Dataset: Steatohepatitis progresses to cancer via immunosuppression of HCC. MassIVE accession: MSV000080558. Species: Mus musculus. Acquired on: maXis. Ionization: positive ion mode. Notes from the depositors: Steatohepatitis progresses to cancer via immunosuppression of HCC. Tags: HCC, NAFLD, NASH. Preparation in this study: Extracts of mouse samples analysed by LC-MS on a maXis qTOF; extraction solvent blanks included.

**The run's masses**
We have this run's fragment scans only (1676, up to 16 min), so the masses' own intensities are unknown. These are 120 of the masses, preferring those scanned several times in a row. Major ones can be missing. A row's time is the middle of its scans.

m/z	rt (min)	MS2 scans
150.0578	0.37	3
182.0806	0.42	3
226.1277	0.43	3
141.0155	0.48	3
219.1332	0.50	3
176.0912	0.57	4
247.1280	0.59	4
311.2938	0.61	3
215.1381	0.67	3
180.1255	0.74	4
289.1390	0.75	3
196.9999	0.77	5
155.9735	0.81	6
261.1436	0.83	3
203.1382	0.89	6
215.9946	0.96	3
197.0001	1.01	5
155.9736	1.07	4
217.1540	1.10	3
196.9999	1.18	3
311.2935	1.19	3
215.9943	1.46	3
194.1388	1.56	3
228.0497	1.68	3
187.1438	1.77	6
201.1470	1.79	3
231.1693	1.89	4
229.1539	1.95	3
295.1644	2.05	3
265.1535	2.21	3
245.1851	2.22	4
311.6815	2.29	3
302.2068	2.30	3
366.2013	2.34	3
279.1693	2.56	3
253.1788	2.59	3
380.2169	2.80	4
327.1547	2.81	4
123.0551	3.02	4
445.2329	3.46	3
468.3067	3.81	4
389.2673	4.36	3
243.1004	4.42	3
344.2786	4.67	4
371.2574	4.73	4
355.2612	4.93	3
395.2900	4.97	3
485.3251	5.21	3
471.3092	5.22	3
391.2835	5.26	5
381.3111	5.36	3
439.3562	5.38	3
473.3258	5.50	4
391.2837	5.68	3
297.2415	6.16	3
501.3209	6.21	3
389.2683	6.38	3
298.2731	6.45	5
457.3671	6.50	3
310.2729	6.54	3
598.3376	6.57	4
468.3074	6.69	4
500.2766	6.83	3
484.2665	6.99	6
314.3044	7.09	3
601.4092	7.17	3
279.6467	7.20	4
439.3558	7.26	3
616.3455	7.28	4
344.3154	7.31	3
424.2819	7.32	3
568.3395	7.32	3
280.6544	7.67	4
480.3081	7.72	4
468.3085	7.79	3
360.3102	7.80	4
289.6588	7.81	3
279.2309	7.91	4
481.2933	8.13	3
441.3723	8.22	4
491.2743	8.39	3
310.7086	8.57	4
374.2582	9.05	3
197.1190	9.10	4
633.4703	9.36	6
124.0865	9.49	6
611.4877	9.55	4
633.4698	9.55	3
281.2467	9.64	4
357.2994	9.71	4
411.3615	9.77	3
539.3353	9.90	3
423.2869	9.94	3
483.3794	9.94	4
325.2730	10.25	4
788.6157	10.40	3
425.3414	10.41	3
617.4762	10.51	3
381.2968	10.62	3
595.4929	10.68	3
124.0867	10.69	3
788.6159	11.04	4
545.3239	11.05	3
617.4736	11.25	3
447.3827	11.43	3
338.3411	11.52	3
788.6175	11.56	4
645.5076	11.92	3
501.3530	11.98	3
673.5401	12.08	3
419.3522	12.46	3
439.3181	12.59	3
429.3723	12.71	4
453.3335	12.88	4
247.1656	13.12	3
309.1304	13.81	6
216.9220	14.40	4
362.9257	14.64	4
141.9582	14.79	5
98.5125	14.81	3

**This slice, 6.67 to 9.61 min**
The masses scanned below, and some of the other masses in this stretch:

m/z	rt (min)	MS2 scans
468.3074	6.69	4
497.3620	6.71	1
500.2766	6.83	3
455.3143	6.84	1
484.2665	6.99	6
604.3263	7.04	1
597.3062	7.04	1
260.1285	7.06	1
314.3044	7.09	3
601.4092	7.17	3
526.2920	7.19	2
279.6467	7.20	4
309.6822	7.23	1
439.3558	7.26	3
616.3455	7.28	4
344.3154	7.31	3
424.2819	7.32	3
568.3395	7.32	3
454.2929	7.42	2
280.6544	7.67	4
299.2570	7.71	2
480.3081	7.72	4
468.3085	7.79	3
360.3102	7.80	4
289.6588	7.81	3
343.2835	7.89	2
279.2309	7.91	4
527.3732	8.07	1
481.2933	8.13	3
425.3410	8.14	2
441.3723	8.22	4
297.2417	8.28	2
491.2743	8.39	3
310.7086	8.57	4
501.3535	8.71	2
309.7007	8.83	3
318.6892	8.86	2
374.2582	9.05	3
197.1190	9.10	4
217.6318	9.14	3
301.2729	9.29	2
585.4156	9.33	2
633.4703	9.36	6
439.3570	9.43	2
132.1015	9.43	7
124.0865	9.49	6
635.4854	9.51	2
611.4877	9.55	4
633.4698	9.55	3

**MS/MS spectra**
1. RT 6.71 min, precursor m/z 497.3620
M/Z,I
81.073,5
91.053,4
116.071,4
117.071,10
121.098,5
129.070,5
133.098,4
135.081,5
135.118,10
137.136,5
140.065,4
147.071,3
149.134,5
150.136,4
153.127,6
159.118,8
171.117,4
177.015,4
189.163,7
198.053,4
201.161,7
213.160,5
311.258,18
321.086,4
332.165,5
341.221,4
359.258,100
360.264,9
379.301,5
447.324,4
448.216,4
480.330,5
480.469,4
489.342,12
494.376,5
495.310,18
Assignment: Ion formula probably C32H49O4+.
Fragment ions:
m/z 129.070 C10H9+
m/z 135.081 C9H11O+
m/z 153.127 C10H17O+
m/z 171.117 C13H15+
m/z 189.163 C14H21+
m/z 311.258 C19H35O3+
m/z 359.258 C23H35O3+
m/z 379.301 C27H39O+
m/z 447.324 C31H43O2+

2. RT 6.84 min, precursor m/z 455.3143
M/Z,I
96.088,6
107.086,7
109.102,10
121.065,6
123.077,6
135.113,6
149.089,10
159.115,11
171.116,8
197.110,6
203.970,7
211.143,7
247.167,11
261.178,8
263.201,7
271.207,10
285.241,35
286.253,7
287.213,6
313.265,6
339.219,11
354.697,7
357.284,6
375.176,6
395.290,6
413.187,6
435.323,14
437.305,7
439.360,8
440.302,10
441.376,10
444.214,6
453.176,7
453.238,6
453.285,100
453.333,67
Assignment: Ion formula probably C29H43O4+. A better scan would help confirm this. Some main peaks are unassigned, so the spectrum may be mixed.

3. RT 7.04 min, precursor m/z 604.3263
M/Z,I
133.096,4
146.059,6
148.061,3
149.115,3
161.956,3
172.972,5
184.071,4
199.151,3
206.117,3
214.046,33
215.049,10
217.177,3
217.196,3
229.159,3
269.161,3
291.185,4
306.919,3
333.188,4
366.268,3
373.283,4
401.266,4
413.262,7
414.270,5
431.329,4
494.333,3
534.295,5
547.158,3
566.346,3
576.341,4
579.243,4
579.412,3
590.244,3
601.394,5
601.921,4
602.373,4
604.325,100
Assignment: Ion formula probably C34H47NNaO7+. This ion alone may not settle the call.

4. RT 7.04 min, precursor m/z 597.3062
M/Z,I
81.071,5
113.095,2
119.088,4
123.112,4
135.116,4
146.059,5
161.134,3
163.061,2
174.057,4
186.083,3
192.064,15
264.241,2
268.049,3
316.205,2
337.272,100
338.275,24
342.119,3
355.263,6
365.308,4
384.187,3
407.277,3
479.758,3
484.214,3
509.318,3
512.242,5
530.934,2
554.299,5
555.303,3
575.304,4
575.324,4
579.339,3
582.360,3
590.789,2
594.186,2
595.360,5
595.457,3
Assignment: Ion formula probably C27H50O12P+. A better scan would help confirm this.
Fragment ions:
m/z 135.116 C10H15+
m/z 337.272 C21H37O3+
m/z 355.263 C24H35O2+

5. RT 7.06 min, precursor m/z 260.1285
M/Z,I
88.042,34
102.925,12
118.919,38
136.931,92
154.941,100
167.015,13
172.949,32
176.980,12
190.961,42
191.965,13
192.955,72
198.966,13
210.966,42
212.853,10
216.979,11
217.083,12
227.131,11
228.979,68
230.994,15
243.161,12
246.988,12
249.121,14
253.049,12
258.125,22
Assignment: Likely inorganic or metal-containing ion.

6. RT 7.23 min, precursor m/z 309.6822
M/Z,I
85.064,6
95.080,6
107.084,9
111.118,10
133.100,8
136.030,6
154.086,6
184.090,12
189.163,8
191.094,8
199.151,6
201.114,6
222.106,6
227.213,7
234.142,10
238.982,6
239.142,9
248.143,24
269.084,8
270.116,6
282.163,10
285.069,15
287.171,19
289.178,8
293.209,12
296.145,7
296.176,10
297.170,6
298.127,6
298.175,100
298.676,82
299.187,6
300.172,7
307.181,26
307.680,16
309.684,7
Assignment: No annotation.

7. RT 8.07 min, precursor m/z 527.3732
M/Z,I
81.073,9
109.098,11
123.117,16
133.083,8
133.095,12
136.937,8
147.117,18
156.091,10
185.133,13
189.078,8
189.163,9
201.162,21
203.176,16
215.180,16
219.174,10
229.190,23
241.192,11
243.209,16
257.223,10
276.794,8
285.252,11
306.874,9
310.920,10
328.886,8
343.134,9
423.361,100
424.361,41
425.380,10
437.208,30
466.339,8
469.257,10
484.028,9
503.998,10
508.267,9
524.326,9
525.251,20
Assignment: Ion formula probably C33H51O5+. Some main peaks are unassigned, so the spectrum may be mixed.

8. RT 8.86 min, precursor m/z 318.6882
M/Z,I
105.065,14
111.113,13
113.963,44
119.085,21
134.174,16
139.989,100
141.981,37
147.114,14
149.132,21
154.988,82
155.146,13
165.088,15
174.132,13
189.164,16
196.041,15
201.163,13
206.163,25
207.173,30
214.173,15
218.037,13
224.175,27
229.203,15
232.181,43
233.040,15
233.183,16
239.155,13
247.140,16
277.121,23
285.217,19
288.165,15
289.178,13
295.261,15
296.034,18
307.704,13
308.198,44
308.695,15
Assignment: By mass alone: 105.065 C3H9N2O2+.

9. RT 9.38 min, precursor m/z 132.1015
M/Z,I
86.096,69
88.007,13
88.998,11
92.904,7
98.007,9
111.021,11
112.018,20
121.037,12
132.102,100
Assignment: The ion is C6H14NO2+. A better scan would help confirm this.

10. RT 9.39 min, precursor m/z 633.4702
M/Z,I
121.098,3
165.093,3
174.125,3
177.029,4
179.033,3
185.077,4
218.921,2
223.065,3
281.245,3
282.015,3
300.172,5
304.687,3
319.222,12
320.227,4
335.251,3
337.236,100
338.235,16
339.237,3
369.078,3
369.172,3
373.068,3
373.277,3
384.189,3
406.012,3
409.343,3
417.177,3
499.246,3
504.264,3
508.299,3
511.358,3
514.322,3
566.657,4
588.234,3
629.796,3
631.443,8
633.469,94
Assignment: Ion formula probably C36H66NaO7+.
Ranked candidates for C36H66O7 [M+Na]+:
CCCCCC=CCC(O)C(O)CCCCCCCC(=O)OC(CCCCCCCC(=O)O)C(O)CC=CCCCCC (in silico) (0.06)
CCCCCC=CCC(O)C(O)CCCCCCCC(=O)OC(CC=CCCCCC)C(O)CCCCCCCC(=O)O (in silico) (0.03)
CCCCCCC(O)CC=CCCCCCCC(O)C(=O)OC(CCCCCCC=CCC(O)CCCCCC)C(=O)O (in silico) (0.03)
none of these (0.88)
Fragment ions:
m/z 319.222 C18H32NaO3+
m/z 633.469 C36H66NaO7+ precursor

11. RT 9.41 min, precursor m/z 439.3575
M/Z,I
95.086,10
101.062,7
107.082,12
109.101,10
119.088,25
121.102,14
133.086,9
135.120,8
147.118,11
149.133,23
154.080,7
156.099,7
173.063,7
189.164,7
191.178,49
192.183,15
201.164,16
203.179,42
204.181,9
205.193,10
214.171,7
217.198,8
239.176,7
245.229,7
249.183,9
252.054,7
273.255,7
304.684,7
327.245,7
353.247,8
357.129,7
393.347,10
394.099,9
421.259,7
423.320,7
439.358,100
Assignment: The ion is C30H47O2+. A better scan would help confirm this.

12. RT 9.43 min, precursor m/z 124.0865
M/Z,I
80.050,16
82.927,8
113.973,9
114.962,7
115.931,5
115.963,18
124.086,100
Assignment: Ion formula probably C6H10N3+.

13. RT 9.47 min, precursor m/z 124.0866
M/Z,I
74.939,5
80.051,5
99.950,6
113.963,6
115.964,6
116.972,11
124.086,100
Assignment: Ion formula probably C6H10N3+. A better scan would help confirm this.

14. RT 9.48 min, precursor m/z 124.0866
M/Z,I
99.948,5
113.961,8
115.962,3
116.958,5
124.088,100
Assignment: Likely formula C6H9N3 ([M+H]+, ion C6H10N3+).

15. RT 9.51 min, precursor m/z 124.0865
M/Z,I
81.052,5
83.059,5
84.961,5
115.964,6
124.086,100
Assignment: Ion formula probably C6H10N3+. A better scan would help confirm this.

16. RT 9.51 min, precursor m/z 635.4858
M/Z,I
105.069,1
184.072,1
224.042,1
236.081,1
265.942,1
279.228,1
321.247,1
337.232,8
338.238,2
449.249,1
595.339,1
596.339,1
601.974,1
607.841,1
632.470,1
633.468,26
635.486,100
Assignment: Ion formula probably C36H68NaO7+. A better scan would help confirm this.

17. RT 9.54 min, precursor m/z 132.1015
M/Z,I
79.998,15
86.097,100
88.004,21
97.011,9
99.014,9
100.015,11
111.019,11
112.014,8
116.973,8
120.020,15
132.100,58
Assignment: Likely formula C6H13NO2 ([M+H]+, ion C6H14NO2+). Class: Carboxylic acids and derivatives. A better scan would help confirm this.
Ranked candidates for C6H13NO2 [M+H]+:
Leucine, CC(C)CC(N)C(=O)O (0.47)
Isoleucine, CCC(C)C(N)C(=O)O (0.06)
none of these (0.47)
Fragment ions:
m/z 86.097 C5H12N+ loss of CH2O2
m/z 132.100 C6H14NO2+ precursor

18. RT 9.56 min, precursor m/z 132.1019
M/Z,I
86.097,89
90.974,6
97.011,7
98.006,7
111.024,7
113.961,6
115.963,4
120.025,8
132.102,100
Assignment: The ion is C6H14NO2+. A better scan would help confirm this.

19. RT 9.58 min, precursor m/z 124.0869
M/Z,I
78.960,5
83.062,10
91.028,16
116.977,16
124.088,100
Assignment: Ion formula probably C6H10N3+.

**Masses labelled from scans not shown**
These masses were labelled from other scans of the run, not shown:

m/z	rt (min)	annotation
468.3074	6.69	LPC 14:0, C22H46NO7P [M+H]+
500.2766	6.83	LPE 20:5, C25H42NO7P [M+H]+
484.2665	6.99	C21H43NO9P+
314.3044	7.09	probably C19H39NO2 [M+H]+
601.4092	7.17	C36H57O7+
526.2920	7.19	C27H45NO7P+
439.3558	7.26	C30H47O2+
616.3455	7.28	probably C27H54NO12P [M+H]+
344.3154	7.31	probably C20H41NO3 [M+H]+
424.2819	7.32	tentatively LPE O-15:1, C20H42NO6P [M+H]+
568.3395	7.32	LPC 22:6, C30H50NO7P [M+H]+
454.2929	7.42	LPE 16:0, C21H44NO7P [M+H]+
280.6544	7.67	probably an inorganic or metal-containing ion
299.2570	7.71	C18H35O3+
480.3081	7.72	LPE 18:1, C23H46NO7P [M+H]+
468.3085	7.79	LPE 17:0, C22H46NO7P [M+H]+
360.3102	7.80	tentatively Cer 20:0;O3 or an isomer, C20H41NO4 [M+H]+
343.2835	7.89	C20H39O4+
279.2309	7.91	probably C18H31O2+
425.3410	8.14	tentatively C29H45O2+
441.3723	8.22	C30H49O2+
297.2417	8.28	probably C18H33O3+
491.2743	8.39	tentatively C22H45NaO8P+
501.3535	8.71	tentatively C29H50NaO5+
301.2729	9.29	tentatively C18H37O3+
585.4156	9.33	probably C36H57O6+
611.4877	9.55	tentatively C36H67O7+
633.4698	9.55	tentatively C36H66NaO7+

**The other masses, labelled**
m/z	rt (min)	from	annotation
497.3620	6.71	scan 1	tentatively C32H49O4+
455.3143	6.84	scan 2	tentatively C29H43O4+ (the spectrum may be mixed)
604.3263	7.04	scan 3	tentatively C34H47NNaO7+
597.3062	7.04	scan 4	tentatively C27H50O12P+
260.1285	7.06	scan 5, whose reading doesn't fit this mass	unknown
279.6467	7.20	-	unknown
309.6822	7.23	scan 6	unknown
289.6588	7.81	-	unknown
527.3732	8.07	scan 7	tentatively C33H51O5+ (the spectrum may be mixed)
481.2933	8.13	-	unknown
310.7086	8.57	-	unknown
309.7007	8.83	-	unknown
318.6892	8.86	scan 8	unknown
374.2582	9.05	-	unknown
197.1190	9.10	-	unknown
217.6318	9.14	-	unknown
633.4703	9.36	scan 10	tentatively C36H66NaO7+
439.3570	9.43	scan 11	probably C30H47O2+
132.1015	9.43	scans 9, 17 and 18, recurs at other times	probably C6H13NO2 [M+H]+ (perhaps background, or a peak's tail)
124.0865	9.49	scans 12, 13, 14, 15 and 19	probably C6H9N3 [M+H]+
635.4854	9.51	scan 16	tentatively C36H68NaO7+